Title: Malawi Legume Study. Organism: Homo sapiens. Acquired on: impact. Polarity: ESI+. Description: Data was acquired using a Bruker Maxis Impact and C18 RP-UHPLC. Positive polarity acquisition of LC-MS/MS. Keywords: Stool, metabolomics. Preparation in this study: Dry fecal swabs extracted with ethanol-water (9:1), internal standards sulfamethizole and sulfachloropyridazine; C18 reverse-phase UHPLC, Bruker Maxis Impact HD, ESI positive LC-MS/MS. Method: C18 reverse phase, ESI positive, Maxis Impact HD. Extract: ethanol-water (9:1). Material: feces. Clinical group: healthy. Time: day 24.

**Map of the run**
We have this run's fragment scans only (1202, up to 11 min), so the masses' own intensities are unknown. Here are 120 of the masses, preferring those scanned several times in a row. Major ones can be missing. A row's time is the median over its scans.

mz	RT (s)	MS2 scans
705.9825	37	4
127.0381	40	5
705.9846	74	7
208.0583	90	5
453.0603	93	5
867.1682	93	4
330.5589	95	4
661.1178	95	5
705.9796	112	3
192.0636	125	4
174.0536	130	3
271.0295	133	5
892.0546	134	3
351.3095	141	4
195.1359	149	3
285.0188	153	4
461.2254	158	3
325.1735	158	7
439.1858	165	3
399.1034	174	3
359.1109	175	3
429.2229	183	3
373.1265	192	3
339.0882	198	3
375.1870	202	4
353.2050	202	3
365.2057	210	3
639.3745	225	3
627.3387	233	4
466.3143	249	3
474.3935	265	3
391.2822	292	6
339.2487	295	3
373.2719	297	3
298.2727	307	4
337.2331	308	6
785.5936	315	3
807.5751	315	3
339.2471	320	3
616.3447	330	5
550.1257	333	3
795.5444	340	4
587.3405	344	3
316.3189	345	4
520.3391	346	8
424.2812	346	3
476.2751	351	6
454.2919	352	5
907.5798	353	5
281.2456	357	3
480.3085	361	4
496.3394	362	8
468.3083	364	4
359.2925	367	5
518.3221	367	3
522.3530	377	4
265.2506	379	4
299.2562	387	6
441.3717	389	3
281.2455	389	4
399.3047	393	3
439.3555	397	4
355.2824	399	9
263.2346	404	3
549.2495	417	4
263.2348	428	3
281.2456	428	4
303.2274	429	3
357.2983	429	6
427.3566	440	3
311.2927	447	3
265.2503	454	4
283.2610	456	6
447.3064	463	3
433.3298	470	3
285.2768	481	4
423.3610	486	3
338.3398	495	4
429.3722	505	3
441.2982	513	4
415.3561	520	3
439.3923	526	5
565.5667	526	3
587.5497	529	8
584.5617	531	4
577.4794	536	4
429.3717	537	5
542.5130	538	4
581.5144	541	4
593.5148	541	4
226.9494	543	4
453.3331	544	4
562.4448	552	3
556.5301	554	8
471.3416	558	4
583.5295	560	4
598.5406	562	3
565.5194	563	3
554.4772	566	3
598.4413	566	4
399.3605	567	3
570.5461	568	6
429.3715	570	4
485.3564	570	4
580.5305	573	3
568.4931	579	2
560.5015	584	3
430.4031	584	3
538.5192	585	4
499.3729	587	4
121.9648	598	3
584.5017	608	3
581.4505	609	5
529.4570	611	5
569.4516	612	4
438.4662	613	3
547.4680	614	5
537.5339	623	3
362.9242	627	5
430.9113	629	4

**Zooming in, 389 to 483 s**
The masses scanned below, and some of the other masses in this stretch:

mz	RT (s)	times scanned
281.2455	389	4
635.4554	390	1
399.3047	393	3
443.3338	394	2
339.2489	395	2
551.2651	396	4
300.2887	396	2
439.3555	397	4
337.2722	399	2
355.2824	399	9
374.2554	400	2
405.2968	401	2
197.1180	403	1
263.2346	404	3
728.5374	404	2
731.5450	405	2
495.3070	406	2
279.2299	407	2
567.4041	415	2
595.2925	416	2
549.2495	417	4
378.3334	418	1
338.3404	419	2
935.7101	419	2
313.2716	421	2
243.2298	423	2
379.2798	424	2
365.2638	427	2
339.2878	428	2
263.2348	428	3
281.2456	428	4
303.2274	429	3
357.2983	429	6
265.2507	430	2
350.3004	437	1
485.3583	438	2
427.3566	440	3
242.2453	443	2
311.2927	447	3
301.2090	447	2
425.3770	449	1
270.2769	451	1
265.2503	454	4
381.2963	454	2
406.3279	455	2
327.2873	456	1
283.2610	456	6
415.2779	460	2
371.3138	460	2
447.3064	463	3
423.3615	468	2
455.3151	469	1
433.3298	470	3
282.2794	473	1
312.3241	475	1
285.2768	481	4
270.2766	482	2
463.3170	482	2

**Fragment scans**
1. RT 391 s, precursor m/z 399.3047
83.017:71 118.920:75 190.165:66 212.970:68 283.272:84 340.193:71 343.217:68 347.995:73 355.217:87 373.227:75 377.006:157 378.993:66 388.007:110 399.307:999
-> Tentative composition C21H44NaO5+. This ion alone may not settle the call.

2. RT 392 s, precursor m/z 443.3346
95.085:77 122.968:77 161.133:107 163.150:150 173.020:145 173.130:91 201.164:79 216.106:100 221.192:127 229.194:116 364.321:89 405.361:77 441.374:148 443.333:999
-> Tentative composition C23H48NaO6+. This ion alone may not settle the call.

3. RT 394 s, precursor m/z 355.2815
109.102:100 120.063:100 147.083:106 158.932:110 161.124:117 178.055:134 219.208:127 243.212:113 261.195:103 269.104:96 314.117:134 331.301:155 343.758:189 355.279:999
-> The ion is C21H39O4+. A better scan would help confirm this.

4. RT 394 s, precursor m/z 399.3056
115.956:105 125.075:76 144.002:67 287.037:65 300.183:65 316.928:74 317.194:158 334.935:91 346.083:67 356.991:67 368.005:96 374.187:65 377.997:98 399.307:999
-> The ion is C21H44NaO5+. This ion alone may not settle the call.

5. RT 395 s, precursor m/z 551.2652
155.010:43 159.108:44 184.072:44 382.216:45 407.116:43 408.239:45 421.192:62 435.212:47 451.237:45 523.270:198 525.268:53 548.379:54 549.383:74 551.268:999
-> Precursor loses CO to 523.270.

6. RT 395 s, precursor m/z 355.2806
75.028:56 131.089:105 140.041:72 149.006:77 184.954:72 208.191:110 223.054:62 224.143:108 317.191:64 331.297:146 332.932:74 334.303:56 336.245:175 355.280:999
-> Tentative composition C21H39O4+. A better scan would help confirm this.

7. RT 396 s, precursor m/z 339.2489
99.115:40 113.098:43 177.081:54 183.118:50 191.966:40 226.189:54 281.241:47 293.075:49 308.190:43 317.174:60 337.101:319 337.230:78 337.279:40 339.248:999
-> Tentative composition C18H36NaO4+. A better scan would help confirm this.

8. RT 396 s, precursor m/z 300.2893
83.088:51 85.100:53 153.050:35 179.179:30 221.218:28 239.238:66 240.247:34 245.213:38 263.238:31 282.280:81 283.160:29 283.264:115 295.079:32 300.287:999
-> The ion is C18H38NO2+.

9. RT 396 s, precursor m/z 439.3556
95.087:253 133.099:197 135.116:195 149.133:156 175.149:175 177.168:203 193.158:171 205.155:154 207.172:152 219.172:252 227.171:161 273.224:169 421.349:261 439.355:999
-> Tentative composition C30H47O2+.

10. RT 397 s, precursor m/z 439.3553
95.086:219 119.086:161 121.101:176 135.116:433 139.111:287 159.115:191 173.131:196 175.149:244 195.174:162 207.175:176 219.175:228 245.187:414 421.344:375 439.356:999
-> Tentative composition C30H47O2+. Confidence 0.90.
Fragment ions:
- 95.086 C7H11+
- 119.086 C9H11+
- 121.101 C9H13+
- 135.116 C10H15+
- 139.111 C9H15O+
- 159.115 C12H15+
- 173.131 C13H17+
- 195.174 C13H23O+
- 207.175 C14H23O+
- 219.175 C15H23O+
- 245.187 C17H25O+
- 421.344 C30H45O+ (loss of H2O)
- 439.356 C30H47O2+ precursor

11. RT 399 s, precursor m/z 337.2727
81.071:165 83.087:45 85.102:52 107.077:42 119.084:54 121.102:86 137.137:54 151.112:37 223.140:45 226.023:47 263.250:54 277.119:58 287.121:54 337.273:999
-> Tentative composition C21H37O3+.

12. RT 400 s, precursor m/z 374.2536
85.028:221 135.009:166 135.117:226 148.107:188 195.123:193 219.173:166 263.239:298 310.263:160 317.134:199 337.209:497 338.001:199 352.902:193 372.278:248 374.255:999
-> Not annotated.

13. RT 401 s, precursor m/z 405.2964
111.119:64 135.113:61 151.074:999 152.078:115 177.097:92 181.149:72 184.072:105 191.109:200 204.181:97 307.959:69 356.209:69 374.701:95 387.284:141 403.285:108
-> Tentative composition C25H41O4+. Confidence 0.72.
Fragment ions:
- 151.074 C9H11O2+
- 387.284 C25H39O3+ (loss of H2O)

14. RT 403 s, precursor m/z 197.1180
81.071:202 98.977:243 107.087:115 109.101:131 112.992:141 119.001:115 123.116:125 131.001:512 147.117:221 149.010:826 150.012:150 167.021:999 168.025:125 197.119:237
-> By mass alone: 109.101 C8H13+, 107.087 C8H11+, 81.071 C6H9+.

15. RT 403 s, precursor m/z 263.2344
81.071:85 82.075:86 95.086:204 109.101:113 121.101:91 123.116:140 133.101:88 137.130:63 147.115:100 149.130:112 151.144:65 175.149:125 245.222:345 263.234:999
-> The ion is C18H31O+. Confidence 1.00. Class: Fatty Acyls. Possibly formed in the source.
Fragment ions:
- 81.071 C6H9+
- 95.086 C7H11+
- 109.101 C8H13+
- 121.101 C9H13+
- 123.116 C9H15+
- 133.101 C10H13+
- 147.115 C11H15+
- 149.130 C11H17+
- 175.149 C13H19+ (loss of C5H12O)
- 263.234 C18H31O+ precursor

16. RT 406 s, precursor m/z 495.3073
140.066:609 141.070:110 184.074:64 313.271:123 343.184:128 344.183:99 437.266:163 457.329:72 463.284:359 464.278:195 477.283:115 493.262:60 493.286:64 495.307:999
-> Precursor loses CH4O to 463.284.

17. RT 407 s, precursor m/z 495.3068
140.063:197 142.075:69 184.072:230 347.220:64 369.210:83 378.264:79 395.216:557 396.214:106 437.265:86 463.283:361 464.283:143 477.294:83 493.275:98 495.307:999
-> Precursor loses H2O to 477.294, CH4O to 463.283. Ranked ion formulas (unconfirmed): C26H43N2O7+ 0.11.

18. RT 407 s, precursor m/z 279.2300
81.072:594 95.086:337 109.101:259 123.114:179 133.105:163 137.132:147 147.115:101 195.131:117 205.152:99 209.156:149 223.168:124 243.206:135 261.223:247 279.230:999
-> The ion is C18H31O2+.

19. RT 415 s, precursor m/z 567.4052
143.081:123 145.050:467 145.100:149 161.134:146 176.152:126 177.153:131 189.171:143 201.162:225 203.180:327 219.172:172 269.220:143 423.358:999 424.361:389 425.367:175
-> Tentative composition C36H55O5+. A better scan would help confirm this. Confidence 0.87.
Fragment ions:
- 145.050 C6H9O4+
- 145.100 C11H13+
- 161.134 C12H17+
- 201.162 C15H21+
- 203.180 C15H23+
- 219.172 C15H23O+
- 423.358 C30H47O+

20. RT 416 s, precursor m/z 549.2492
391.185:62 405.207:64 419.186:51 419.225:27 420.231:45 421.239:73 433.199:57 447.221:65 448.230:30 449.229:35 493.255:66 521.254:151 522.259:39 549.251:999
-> Precursor loses CO to 521.254.

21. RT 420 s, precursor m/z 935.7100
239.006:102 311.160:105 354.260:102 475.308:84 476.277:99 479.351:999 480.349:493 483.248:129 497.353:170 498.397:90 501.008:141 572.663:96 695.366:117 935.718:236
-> Tentative composition C60H96NaO6+. A better scan would help confirm this. Confidence 0.70.
Fragment ions:
- 475.308 C28H43O6+
- 497.353 C30H50NaO4+

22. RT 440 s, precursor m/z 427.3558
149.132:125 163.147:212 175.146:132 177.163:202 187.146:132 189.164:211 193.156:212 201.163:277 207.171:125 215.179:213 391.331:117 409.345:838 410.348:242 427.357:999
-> The ion is C29H47O2+. Confidence 1.00.
Fragment ions:
- 149.132 C11H17+
- 163.147 C12H19+
- 175.146 C13H19+
- 177.163 C13H21+
- 187.146 C14H19+
- 189.164 C14H21+
- 193.156 C13H21O+
- 201.163 C15H21+
- 207.171 C14H23O+
- 215.179 C16H23+
- 391.331 C29H43+ (loss of 2 H2O)
- 409.345 C29H45O+ (loss of H2O)
- 427.357 C29H47O2+ precursor

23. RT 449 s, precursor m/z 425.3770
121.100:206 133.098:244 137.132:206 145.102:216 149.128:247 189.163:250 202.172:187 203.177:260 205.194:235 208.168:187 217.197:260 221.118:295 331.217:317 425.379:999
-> Tentative composition C30H49O+.

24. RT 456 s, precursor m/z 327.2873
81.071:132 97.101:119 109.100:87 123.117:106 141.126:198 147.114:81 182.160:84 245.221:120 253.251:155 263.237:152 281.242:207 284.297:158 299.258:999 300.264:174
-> Ion C20H39O3+, likely [M+H]+ of C20H38O3; structure open. Confidence 0.94.
Fragment ions:
- 81.071 C6H9+
- 97.101 C7H13+
- 109.100 C8H13+
- 123.117 C9H15+
- 141.126 C9H17O+
- 147.114 C11H15+
- 253.251 C17H33O+ (loss of C3H6O2)
- 263.237 C18H31O+
- 299.258 C18H35O3+ (loss of C2H4)
Ranked candidates for C20H38O3 [M+H]+:
- ethyl 10-oxooctadecanoate, CCCCCCCCC(=O)CCCCCCCCC(=O)OCC 25%
- none of these 75%

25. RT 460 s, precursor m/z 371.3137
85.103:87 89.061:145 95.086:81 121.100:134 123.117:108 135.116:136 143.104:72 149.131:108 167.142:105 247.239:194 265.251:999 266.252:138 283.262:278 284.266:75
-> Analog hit: MG 18:1 | [M+H]+ | delta +14.0157 | +CH2. Ion C22H43O4+, neutral C22H42O4. Reads as one more CH2 (methylated form or homolog). The link is tentative.
Fragment ions:
- 95.086 C7H11+
- 121.100 C9H13+
- 123.117 C9H15+
- 135.116 C10H15+
- 143.104 C8H15O2+
- 149.131 C11H17+
- 167.142 C11H19O+
- 265.251 C18H33O+
- 283.262 C18H35O2+ (loss of C4H8O2)

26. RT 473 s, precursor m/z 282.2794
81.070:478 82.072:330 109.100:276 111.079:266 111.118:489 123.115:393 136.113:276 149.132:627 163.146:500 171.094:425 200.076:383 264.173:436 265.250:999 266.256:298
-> Ranked ion formulas (unconfirmed): C18H36NO+ 0.54. The first would be C18H35NO as [M+H]+. Under C18H36NO+: fragments: 265.250 C18H33O+, 149.132 C11H17+, 136.113 C9H14N+, 123.115 C9H15+, 111.079 C7H11O+, 109.100 C8H13+, 81.070 C6H9+.

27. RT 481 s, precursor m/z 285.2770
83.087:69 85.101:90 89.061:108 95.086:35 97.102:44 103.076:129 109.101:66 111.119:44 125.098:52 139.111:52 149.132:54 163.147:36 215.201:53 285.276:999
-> The ion is C18H37O2+. Confidence 0.99.
Fragment ions:
- 83.087 C6H11+
- 85.101 C6H13+
- 95.086 C7H11+
- 97.102 C7H13+
- 103.076 C5H11O2+
- 109.101 C8H13+
- 139.111 C9H15O+
- 149.132 C11H17+
- 215.201 C13H27O2+ (loss of C5H10)
- 285.276 C18H37O2+ precursor

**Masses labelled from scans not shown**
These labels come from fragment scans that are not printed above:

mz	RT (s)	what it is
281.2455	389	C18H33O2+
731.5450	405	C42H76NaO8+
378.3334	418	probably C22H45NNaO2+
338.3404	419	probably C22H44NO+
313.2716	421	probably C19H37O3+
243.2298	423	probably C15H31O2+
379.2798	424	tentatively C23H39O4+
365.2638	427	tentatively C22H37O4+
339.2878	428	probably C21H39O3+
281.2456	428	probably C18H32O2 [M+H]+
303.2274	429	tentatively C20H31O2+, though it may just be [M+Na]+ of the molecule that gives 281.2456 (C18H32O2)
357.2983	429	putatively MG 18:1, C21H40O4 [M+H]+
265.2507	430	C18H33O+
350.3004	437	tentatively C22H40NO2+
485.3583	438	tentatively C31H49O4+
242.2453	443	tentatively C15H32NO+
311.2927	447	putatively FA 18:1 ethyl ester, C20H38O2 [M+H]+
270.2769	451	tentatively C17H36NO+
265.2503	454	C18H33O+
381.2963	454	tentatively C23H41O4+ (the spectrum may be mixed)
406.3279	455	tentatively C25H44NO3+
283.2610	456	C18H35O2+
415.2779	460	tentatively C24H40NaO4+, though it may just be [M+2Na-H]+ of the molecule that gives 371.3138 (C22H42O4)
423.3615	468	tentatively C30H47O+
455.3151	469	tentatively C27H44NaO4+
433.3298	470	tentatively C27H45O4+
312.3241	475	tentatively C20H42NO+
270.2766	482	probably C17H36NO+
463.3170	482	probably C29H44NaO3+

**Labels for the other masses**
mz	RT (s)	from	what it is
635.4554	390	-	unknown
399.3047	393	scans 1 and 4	tentatively C21H44NaO5+
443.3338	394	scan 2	tentatively C23H48NaO6+
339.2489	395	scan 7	tentatively C18H36NaO4+
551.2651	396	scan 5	unknown
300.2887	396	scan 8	probably C18H38NO2+
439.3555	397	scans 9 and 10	tentatively C30H47O2+
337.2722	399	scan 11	tentatively C21H37O3+
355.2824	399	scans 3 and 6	probably C21H39O4+
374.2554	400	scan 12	unknown
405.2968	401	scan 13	tentatively C25H41O4+
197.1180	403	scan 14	unknown
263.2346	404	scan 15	C18H31O+
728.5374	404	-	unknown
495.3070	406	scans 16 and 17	unknown
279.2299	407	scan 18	probably C18H31O2+
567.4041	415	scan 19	tentatively C36H55O5+
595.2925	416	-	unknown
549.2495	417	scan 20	unknown
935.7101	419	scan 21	tentatively C60H96NaO6+
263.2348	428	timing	probably [M+H-H2O]+ of the molecule that gives 281.2456 (C18H32O2)
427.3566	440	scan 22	C29H47O2+
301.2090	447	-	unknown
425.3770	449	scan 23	tentatively C30H49O+
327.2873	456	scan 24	probably C20H38O3 [M+H]+
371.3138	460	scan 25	probably C22H42O4 [M+H]+
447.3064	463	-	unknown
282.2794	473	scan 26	unknown
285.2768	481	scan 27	C18H37O2+

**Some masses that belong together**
- At 428 s, 2 masses probably come from one molecule, C18H32O2: 281.2456 [M+H]+ and 263.2348 [M+H-H2O]+.